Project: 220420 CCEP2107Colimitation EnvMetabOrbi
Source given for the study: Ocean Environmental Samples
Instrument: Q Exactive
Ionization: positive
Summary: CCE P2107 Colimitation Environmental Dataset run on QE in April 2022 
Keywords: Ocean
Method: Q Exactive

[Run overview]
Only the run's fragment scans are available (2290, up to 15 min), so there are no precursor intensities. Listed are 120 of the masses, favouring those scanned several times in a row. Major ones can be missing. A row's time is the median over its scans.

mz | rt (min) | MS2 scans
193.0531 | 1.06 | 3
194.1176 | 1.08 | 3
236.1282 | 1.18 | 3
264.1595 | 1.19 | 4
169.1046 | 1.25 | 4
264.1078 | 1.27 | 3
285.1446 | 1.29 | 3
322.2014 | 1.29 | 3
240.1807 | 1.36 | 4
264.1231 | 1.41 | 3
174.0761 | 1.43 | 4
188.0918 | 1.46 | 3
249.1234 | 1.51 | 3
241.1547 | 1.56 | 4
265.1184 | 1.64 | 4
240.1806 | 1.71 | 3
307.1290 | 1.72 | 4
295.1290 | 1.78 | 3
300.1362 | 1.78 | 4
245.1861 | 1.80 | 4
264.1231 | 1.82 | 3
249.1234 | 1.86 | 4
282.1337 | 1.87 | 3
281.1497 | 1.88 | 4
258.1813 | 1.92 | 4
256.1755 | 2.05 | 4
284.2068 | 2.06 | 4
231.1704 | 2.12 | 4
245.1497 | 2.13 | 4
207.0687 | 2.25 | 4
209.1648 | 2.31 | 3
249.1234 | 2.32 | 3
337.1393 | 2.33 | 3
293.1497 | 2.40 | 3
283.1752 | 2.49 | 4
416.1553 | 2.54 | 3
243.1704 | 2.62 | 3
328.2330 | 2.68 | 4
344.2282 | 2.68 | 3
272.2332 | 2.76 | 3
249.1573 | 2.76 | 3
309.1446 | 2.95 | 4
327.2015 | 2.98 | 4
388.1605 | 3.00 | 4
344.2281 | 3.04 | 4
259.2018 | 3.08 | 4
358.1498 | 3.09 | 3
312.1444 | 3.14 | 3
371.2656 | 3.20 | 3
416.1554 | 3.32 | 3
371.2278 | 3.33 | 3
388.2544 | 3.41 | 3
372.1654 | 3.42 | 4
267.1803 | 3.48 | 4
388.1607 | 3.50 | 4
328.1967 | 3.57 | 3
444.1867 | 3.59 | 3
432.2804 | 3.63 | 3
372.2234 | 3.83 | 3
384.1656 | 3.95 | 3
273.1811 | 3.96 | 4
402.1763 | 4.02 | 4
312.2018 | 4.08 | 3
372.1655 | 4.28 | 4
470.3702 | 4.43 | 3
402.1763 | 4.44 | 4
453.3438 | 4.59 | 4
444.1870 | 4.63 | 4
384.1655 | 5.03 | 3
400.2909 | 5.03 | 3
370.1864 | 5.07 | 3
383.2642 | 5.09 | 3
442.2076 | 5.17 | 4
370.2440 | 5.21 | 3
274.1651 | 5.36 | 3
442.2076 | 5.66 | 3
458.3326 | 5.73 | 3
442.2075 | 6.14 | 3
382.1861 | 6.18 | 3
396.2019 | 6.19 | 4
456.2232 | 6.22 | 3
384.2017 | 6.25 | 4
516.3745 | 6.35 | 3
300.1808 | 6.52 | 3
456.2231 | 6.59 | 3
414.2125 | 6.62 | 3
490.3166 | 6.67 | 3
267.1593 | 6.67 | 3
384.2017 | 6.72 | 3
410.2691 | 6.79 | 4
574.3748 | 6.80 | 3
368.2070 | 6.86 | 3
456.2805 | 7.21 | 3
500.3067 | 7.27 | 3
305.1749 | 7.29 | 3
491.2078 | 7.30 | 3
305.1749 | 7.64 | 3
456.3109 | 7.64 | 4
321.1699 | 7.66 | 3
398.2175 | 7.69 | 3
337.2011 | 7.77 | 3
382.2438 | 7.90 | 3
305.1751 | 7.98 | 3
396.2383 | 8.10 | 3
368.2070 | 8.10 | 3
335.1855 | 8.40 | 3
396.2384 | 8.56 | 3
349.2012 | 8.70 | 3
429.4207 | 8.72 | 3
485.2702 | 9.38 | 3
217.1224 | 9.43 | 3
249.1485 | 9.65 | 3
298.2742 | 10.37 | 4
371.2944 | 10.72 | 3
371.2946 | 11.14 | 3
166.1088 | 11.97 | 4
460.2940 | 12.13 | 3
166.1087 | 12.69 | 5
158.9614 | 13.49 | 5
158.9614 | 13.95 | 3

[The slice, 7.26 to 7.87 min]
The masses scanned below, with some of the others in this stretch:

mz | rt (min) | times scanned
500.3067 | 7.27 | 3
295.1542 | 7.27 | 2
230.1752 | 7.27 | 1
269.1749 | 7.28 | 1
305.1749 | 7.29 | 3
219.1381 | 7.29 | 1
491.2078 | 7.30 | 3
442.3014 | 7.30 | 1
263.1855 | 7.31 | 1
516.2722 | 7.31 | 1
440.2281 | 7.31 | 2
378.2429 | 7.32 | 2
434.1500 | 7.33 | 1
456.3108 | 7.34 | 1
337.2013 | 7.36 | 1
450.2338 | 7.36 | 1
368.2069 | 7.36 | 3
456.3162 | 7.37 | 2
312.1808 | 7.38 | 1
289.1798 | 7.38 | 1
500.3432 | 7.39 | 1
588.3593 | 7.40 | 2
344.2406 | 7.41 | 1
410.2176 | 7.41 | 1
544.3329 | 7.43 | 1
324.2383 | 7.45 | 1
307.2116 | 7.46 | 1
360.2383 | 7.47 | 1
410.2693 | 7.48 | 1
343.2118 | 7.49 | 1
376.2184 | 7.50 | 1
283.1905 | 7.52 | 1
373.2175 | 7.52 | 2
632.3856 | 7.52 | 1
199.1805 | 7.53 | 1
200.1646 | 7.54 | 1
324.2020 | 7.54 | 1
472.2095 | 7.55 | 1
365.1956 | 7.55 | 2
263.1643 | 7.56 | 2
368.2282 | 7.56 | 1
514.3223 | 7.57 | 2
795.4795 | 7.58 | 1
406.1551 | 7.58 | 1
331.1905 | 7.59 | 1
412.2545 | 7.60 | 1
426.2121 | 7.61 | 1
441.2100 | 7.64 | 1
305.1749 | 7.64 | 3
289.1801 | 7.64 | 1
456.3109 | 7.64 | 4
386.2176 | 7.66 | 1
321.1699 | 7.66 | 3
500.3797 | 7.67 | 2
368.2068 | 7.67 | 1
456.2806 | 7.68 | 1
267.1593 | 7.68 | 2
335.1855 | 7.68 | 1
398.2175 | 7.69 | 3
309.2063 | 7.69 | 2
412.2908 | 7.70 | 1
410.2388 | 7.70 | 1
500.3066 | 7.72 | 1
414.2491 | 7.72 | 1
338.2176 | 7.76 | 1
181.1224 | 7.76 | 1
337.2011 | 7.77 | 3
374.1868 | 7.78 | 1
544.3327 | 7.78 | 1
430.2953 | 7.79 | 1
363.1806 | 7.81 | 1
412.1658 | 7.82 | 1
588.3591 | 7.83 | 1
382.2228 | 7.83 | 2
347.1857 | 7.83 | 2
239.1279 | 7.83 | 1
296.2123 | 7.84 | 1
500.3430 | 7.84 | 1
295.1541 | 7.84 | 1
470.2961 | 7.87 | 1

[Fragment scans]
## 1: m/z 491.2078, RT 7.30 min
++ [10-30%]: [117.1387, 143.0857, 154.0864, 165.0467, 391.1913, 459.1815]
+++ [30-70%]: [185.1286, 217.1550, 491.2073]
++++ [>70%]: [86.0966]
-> Ion formula probably C23H37Cl2N2O5+.
Fragment ions: 491.2073: C23H37Cl2N2O5+ precursor; 459.1815: C22H33Cl2N2O4+; 391.1913: C19H33Cl2N2O2+; 217.1550: C10H21N2O3+; 185.1286: C9H17N2O2+; 165.0467: C10H10Cl+; 154.0864: C8H12NO2+; 143.0857: C11H11+; 117.1387: C6H17N2+; 86.0966: C5H12N+

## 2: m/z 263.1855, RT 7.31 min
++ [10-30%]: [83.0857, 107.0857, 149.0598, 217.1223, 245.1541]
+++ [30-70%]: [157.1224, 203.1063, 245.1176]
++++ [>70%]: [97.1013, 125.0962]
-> Ion formula probably C13H27O5+.
Fragment ions: 157.1224: C9H17O2+; 125.0962: C8H13O+; 107.0857: C8H11+; 97.1013: C7H13+; 83.0857: C6H11+

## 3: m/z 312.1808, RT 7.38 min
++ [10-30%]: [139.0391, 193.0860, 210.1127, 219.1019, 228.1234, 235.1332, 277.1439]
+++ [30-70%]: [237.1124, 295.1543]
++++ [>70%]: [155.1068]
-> Likely formula C16H22O5 ([M+NH4]+, ion C16H26NO5+).
Fragment ions: 295.1543: C16H23O5+; 277.1439: C16H21O4+; 237.1124: C13H17O4+; 235.1332: C14H19O3+; 228.1234: C11H18NO4+; 219.1019: C13H15O3+; 210.1127: C11H16NO3+; 193.0860: C11H13O3+; 155.1068: C9H15O2+; 139.0391: C7H7O3+

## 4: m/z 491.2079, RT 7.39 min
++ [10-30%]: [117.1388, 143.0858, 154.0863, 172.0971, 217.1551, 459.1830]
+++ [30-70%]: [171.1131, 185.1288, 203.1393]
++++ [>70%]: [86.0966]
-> Ion formula probably C23H37Cl2N2O5+.
Fragment ions: 217.1551: C10H21N2O3+; 203.1393: C9H19N2O3+; 185.1288: C9H17N2O2+; 172.0971: C8H14NO3+; 171.1131: C8H15N2O2+; 154.0863: C8H12NO2+; 143.0858: C11H11+; 117.1388: C6H17N2+; 86.0966: C5H12N+

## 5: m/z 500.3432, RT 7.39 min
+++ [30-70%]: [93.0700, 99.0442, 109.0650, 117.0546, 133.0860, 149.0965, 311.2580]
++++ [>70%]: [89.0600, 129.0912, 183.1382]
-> Likely formula C23H46O10 ([M+NH4]+, ion C23H50NO10+).
Fragment ions: 183.1382: C11H19O2+; 149.0965: C10H13O+; 133.0860: C6H13O3+; 129.0912: C7H13O2+; 117.0546: C5H9O3+; 109.0650: C7H9O+; 99.0442: C5H7O2+; 93.0700: C7H9+; 89.0600: C4H9O2+

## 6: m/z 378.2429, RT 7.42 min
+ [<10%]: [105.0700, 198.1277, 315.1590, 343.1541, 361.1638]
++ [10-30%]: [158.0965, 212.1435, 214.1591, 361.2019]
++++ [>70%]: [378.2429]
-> Ion formula probably C25H32NO2+. This scan alone may not settle the call.
Fragment ions: 378.2429: C25H32NO2+ precursor; 214.1591: C15H20N+; 212.1435: C15H18N+; 198.1277: C14H16N+; 158.0965: C11H12N+; 105.0700: C8H9+

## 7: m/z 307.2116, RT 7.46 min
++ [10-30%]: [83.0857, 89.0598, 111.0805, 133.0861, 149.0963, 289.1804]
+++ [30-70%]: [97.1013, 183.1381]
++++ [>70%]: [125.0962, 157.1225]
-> Likely formula C15H30O6 ([M+H]+, ion C15H31O6+).
Fragment ions: 157.1225: C9H17O2+; 149.0963: C10H13O+; 133.0861: C6H13O3+; 125.0962: C8H13O+; 111.0805: C7H11O+; 97.1013: C7H13+; 89.0598: C4H9O2+; 83.0857: C6H11+

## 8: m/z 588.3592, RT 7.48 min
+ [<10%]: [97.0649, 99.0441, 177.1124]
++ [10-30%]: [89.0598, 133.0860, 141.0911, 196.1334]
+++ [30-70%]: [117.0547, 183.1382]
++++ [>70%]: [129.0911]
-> Likely formula C26H50O13 ([M+NH4]+, ion C26H54NO13+).
Fragment ions: 196.1334: C11H18NO2+; 183.1382: C11H19O2+; 177.1124: C8H17O4+; 141.0911: C8H13O2+; 133.0860: C6H13O3+; 129.0911: C7H13O2+; 117.0547: C5H9O3+; 99.0441: C5H7O2+; 97.0649: C6H9O+; 89.0598: C4H9O2+

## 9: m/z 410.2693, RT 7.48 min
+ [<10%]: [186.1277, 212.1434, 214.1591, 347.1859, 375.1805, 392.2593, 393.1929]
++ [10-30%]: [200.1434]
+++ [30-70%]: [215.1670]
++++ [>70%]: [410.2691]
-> Likely formula C26H35NO3 ([M+H]+, ion C26H36NO3+).
Ranked candidates for C26H35NO3 [M+H]+: COC(=O)C=C1CCC2C3CC=C4C=C(N5CCCC5)CCC4(C)C3C(=O)CC12C 15%; something else 85%
Fragment ions: 410.2691: C26H36NO3+ precursor; 392.2593: C26H34NO2+; 215.1670: C15H21N+•; 214.1591: C15H20N+; 212.1434: C15H18N+; 200.1434: C14H18N+; 186.1277: C13H16N+

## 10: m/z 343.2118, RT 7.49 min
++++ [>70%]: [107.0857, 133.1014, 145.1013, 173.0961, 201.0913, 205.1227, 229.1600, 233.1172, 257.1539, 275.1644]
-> Likely formula C18H30O6 ([M+H]+, ion C18H31O6+).
Fragment ions: 275.1644: C17H23O3+; 257.1539: C17H21O2+; 173.0961: C12H13O+; 145.1013: C11H13+; 133.1014: C10H13+; 107.0857: C8H11+

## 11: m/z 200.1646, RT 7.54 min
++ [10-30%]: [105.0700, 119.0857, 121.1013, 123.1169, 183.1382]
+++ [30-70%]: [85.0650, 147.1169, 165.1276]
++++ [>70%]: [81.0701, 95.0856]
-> The ion is C11H22NO2+.
Fragment ions: 183.1382: C11H19O2+; 165.1276: C11H17O+; 147.1169: C11H15+; 123.1169: C9H15+; 121.1013: C9H13+; 119.0857: C9H11+; 105.0700: C8H9+; 95.0856: C7H11+; 85.0650: C5H9O+; 81.0701: C6H9+

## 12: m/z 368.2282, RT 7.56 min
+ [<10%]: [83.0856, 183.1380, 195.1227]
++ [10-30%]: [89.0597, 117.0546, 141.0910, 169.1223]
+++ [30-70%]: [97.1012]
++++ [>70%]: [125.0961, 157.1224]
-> Likely formula C16H30O8 ([M+NH4]+, ion C16H34NO8+).
Fragment ions: 195.1227: C8H19O5+; 183.1380: C11H19O2+; 169.1223: C10H17O2+; 157.1224: C9H17O2+; 141.0910: C8H13O2+; 125.0961: C8H13O+; 117.0546: C5H9O3+; 97.1012: C7H13+; 89.0597: C4H9O2+; 83.0856: C6H11+

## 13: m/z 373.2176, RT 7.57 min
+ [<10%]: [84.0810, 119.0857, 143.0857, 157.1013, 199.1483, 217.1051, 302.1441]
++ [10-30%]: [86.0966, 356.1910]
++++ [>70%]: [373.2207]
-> Mass differences fit NH3 to 356.1910. By mass alone: 157.1013 C12H13+, 143.0857 C11H11+, 119.0857 C9H11+, 86.0966 C5H12N+, 84.0810 C5H10N+.

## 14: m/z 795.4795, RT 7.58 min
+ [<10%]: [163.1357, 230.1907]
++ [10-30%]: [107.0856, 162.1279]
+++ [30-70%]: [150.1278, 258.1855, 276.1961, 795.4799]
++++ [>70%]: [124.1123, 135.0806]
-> By mass alone: 162.1279 C11H16N+, 150.1278 C10H16N+, 135.0806 C9H11O+, 124.1123 C8H14N+, 107.0856 C8H11+.

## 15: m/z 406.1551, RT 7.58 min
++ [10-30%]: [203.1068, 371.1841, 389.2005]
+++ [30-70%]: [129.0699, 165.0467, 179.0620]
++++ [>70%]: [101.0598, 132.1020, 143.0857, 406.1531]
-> By mass alone: 143.0857 C11H11+, 132.1020 C6H14NO2+, 129.0699 C10H9+, 101.0598 C5H9O2+.

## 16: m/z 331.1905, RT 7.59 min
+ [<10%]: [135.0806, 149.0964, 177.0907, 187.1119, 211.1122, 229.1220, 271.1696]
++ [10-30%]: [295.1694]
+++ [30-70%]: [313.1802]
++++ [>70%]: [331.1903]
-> The ion is C20H27O4+.
Fragment ions: 331.1903: C20H27O4+ precursor; 313.1802: C20H25O3+; 295.1694: C20H23O2+; 271.1696: C18H23O2+; 229.1220: C15H17O2+; 211.1122: C15H15O+; 187.1119: C13H15O+; 177.0907: C11H13O2+; 149.0964: C10H13O+; 135.0806: C9H11O+

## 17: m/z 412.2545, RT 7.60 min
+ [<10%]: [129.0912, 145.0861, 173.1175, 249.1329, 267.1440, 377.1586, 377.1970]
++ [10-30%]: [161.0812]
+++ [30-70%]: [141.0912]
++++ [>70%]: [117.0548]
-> Likely formula C18H34O9 ([M+NH4]+, ion C18H38NO9+).
Fragment ions: 249.1329: C11H21O6+; 161.0812: C7H13O4+; 141.0912: C8H13O2+; 129.0912: C7H13O2+; 117.0548: C5H9O3+

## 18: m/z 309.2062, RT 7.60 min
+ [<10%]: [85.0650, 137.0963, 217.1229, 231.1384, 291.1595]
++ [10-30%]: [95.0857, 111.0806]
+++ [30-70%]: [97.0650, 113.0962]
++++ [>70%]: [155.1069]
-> The ion is C18H29O4+.
Fragment ions: 155.1069: C9H15O2+; 137.0963: C9H13O+; 113.0962: C7H13O+; 111.0806: C7H11O+; 97.0650: C6H9O+; 95.0857: C7H11+; 85.0650: C5H9O+

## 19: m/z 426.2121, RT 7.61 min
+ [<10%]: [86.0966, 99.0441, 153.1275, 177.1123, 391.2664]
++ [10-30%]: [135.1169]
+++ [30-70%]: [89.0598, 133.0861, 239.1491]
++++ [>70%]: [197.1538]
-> Likely formula C21H28O8 ([M+NH4]+, ion C21H32NO8+).
Fragment ions: 239.1491: C10H23O6+; 197.1538: C12H21O2+; 177.1123: C8H17O4+; 153.1275: C10H17O+; 135.1169: C10H15+; 133.0861: C6H13O3+; 99.0441: C5H7O2+; 89.0598: C4H9O2+

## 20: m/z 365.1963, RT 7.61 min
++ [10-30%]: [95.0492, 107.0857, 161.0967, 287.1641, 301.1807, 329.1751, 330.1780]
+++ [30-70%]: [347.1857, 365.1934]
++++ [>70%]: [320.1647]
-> Ion formula probably C20H29O6+.
Fragment ions: 365.1934: C20H29O6+ precursor; 347.1857: C20H27O5+; 329.1751: C20H25O4+; 301.1807: C19H25O3+; 287.1641: C18H23O3+; 161.0967: C11H13O+; 107.0857: C8H11+; 95.0492: C6H7O+

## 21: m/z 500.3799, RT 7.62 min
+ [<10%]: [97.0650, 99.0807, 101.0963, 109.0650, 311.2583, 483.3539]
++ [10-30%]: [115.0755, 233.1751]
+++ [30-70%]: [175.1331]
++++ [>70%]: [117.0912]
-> Likely PPG (8), CC(O)COC(C)COC(C)COC(C)COC(C)COC(C)COC(C)COC(C)CO (C24H50O9, [M+NH4]+).
Ranked candidates for C24H50O9 [M+NH4]+: PPG (8), CC(O)COC(C)COC(C)COC(C)COC(C)COC(C)COC(C)COC(C)CO 74%; OCCCOCCCOCCCOCCCOCCCOCCCOCCCOCCCO 5%; CC(O)COC(C)COC(C)COC(C)COCC(C)OCC(C)OCC(C)OCC(C)O 4%; something else 17%
Fragment ions: 483.3539: C24H51O9+; 233.1751: C12H25O4+; 175.1331: C9H19O3+; 117.0912: C6H13O2+; 115.0755: C6H11O2+; 109.0650: C7H9O+; 99.0807: C6H11O+; 97.0650: C6H9O+

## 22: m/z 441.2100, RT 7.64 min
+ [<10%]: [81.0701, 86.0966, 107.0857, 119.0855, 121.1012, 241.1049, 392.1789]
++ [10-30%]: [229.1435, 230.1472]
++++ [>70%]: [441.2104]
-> By mass alone: 121.1012 C9H13+, 119.0855 C9H11+, 107.0857 C8H11+, 86.0966 C5H12N+, 81.0701 C6H9+.

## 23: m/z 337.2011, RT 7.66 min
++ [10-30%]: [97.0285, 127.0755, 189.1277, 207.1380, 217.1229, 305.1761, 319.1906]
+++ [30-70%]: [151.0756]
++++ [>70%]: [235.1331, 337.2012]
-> The ion is C19H29O5+.
Fragment ions: 337.2012: C19H29O5+ precursor; 319.1906: C19H27O4+; 235.1331: C14H19O3+; 217.1229: C14H17O2+; 207.1380: C13H19O2+; 189.1277: C13H17O+; 151.0756: C9H11O2+; 127.0755: C7H11O2+; 97.0285: C5H5O2+

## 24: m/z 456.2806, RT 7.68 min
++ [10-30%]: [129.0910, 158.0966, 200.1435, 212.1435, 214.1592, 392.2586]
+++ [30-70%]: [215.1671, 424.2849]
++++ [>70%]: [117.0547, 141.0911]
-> The ion is C20H42NO10+.
Fragment ions: 215.1671: C15H21N+•; 214.1592: C15H20N+; 212.1435: C15H18N+; 200.1435: C14H18N+; 158.0966: C11H12N+; 141.0911: C8H13O2+; 129.0910: C7H13O2+; 117.0547: C5H9O3+

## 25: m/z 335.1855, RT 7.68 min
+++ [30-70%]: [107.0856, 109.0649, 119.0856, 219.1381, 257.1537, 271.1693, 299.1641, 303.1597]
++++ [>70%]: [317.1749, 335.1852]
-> The ion is C19H27O5+.
Fragment ions: 335.1852: C19H27O5+ precursor; 317.1749: C19H25O4+; 303.1597: C18H23O4+; 299.1641: C19H23O3+; 271.1693: C18H23O2+; 257.1537: C17H21O2+; 219.1381: C14H19O2+; 119.0856: C9H11+; 109.0649: C7H9O+; 107.0856: C8H11+

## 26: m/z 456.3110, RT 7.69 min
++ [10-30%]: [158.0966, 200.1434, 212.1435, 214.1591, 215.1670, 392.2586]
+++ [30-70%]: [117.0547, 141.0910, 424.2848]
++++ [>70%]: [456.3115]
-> Ion formula probably C28H42NO4+. This scan alone may not settle the call.
Fragment ions: 456.3115: C28H42NO4+ precursor; 424.2848: C27H38NO3+; 392.2586: C26H34NO2+; 215.1670: C15H21N+•; 214.1591: C15H20N+; 212.1435: C15H18N+; 200.1434: C14H18N+; 158.0966: C11H12N+; 141.0910: C8H13O2+; 117.0547: C5H9O3+

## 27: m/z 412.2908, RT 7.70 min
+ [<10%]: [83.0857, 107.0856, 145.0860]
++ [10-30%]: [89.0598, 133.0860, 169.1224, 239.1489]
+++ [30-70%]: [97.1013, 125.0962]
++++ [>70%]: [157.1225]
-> Likely formula C19H38O8 ([M+NH4]+, ion C19H42NO8+). Likely class: Fatty Acyls.
Fragment ions: 239.1489: C10H23O6+; 169.1224: C10H17O2+; 157.1225: C9H17O2+; 133.0860: C6H13O3+; 125.0962: C8H13O+; 107.0856: C8H11+; 97.1013: C7H13+; 89.0598: C4H9O2+; 83.0857: C6H11+

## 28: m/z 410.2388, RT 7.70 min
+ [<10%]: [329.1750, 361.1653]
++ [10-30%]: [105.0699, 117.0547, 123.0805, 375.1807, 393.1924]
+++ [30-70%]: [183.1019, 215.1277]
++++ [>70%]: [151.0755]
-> Tentative formulas, best first: C18H36NO9+ 0.58. If right, neutral C18H32O9, [M+NH4]+. Assuming C18H36NO9+: assigned product ions: 215.1277 C11H19O4+, 183.1019 C10H15O3+, 151.0755 C9H11O2+, 123.0805 C8H11O+, 117.0547 C5H9O3+, 105.0699 C8H9+.

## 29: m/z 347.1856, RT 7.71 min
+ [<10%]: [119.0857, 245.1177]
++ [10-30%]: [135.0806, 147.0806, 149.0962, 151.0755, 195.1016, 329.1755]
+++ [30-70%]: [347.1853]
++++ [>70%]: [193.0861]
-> The ion is C20H27O5+.
Fragment ions: 347.1853: C20H27O5+ precursor; 329.1755: C20H25O4+; 245.1177: C15H17O3+; 195.1016: C11H15O3+; 193.0861: C11H13O3+; 151.0755: C9H11O2+; 149.0962: C10H13O+; 147.0806: C10H11O+; 135.0806: C9H11O+; 119.0857: C9H11+

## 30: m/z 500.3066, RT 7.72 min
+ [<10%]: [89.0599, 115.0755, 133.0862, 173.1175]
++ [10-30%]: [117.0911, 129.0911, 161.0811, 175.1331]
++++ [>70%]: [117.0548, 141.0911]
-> Likely formula C22H42O11 ([M+NH4]+, ion C22H46NO11+).
Fragment ions: 175.1331: C9H19O3+; 173.1175: C9H17O3+; 161.0811: C7H13O4+; 141.0911: C8H13O2+; 133.0862: C6H13O3+; 129.0911: C7H13O2+; 117.0911: C6H13O2+; 117.0548: C5H9O3+; 115.0755: C6H11O2+; 89.0599: C4H9O2+

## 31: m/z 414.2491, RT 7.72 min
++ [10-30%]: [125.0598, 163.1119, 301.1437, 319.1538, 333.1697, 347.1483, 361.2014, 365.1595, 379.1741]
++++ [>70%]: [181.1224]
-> Likely formula C21H32O7 ([M+NH4]+, ion C21H36NO7+).
Fragment ions: 361.2014: C21H29O5+; 333.1697: C19H25O5+; 319.1538: C18H23O5+; 301.1437: C18H21O4+; 181.1224: C11H17O2+; 163.1119: C11H15O+; 125.0598: C7H9O2+

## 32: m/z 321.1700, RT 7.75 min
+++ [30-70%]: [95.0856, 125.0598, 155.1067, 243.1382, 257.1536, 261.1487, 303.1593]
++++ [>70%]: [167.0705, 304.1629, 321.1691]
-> Likely formula C18H24O5 ([M+H]+, ion C18H25O5+).
Fragment ions: 321.1691: C18H25O5+ precursor; 303.1593: C18H23O4+; 261.1487: C16H21O3+; 257.1536: C17H21O2+; 243.1382: C16H19O2+; 167.0705: C9H11O3+; 155.1067: C9H15O2+; 125.0598: C7H9O2+; 95.0856: C7H11+

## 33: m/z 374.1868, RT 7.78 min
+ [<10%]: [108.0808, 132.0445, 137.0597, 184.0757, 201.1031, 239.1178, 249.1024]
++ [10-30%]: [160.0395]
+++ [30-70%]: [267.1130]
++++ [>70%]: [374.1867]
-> Likely formula C23H23N3O2 ([M+H]+, ion C23H24N3O2+).
Fragment ions: 374.1867: C23H24N3O2+ precursor; 267.1130: C16H15N2O2+; 239.1178: C15H15N2O+; 201.1031: C12H13N2O+; 184.0757: C12H10NO+; 160.0395: C9H6NO2+

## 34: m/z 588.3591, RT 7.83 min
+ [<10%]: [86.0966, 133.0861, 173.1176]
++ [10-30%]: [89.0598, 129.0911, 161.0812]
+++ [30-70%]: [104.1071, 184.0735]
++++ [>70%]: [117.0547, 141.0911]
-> By mass alone: 173.1176 C9H17O3+, 161.0812 C7H13O4+, 141.0911 C8H13O2+, 133.0861 C6H13O3+, 129.0911 C7H13O2+, 117.0547 C5H9O3+, 104.1071 C5H14NO+, 89.0598 C4H9O2+, 86.0966 C5H12N+.

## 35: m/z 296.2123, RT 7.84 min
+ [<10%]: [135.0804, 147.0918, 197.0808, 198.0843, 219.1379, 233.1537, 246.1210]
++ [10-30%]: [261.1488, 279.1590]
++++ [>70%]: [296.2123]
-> By mass alone: 147.0918 C9H11N2+.

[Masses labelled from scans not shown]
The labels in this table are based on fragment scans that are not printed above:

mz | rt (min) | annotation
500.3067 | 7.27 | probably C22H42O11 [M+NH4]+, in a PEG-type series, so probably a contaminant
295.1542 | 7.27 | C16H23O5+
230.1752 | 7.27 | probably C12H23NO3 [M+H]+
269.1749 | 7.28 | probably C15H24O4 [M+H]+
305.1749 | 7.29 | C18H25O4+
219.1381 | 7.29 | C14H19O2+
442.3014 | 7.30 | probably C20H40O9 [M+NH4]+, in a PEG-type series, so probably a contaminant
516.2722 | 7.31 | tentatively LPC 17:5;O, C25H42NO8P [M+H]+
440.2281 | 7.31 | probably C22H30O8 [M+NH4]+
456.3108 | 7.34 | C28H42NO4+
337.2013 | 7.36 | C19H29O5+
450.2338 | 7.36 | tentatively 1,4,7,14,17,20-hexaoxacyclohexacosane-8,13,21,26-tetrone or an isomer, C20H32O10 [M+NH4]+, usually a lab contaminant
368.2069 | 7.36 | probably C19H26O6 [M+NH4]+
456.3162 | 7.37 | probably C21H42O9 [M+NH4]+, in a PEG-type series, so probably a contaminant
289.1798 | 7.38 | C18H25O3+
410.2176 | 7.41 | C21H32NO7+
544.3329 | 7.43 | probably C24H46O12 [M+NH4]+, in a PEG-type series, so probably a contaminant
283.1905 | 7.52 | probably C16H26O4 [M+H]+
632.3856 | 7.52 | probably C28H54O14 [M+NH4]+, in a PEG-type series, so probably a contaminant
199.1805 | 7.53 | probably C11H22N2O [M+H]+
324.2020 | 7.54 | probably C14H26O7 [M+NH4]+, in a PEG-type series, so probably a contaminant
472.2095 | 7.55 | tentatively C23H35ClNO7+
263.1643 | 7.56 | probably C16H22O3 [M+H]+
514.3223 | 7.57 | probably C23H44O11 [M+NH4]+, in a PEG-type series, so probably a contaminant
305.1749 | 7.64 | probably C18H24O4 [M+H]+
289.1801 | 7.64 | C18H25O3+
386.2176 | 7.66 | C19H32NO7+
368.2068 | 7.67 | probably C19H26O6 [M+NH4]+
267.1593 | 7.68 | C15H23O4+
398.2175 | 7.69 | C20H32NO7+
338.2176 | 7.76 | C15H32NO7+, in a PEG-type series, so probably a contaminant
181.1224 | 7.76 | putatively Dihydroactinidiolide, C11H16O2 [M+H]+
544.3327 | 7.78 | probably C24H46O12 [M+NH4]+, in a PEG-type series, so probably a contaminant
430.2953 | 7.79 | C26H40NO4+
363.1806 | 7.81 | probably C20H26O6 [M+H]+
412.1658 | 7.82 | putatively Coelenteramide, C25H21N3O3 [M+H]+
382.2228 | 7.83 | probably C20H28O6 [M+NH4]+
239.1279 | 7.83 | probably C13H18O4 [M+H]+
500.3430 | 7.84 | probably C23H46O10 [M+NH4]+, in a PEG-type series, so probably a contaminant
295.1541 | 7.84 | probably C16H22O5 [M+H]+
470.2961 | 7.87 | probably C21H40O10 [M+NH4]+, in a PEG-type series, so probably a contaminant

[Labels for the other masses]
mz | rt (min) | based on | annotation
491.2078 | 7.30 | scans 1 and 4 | tentatively C23H37Cl2N2O5+
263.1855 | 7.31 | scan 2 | tentatively C13H27O5+
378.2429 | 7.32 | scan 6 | tentatively C25H32NO2+
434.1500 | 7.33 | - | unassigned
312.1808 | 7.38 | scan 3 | probably C16H22O5 [M+NH4]+
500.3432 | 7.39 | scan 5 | probably C23H46O10 [M+NH4]+, in a PEG-type series, so probably a contaminant
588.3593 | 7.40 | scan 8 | probably C26H50O13 [M+NH4]+, in a PEG-type series, so probably a contaminant
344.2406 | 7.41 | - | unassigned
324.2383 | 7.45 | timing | probably [M+NH4]+ of the molecule that gives 307.2116 (C15H30O6)
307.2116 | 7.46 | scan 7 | probably C15H30O6 [M+H]+
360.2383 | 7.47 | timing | probably [M+NH4]+ of the molecule that gives 343.2118 (C18H30O6)
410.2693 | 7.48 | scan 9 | probably C26H35NO3 [M+H]+
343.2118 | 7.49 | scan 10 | probably C18H30O6 [M+H]+
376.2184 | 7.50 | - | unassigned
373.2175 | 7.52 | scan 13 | unassigned
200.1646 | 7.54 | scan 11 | C11H22NO2+
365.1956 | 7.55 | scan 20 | tentatively C20H29O6+
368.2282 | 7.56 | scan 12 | probably C16H30O8 [M+NH4]+, in a PEG-type series, so probably a contaminant
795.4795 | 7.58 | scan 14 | unassigned
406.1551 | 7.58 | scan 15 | unassigned
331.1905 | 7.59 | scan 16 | C20H27O4+
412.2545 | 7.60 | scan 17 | probably C18H34O9 [M+NH4]+, in a PEG-type series, so probably a contaminant
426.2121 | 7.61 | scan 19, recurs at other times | probably C21H28O8 [M+NH4]+ (perhaps background, or a peak's tail)
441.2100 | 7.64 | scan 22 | unassigned
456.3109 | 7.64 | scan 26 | tentatively C28H42NO4+
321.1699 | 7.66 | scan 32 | probably C18H24O5 [M+H]+
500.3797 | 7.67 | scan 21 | likely PPG (8), C24H50O9 [M+NH4]+, usually a lab contaminant
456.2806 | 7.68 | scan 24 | C20H42NO10+, in a PEG-type series, so probably a contaminant
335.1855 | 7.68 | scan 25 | C19H27O5+
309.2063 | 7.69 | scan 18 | C18H29O4+
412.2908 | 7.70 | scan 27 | probably C19H38O8 [M+NH4]+, in a PEG-type series, so probably a contaminant
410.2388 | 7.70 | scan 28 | unassigned
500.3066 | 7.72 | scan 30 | probably C22H42O11 [M+NH4]+, in a PEG-type series, so probably a contaminant
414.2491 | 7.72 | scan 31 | probably C21H32O7 [M+NH4]+
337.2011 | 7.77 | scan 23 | C19H29O5+
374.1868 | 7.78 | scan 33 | probably C23H23N3O2 [M+H]+
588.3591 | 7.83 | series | probably a PEG-type polymer or detergent, in a series 44.026 Da apart in neutral mass
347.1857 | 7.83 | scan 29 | C20H27O5+
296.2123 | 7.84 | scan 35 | unassigned

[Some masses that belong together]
- At 7.46 min, 2 masses probably come from one molecule, C15H30O6: 307.2116 [M+H]+ and 324.2383 [M+NH4]+.
- At 7.49 min, 2 masses probably come from one molecule, C18H30O6: 343.2118 [M+H]+ and 360.2383 [M+NH4]+.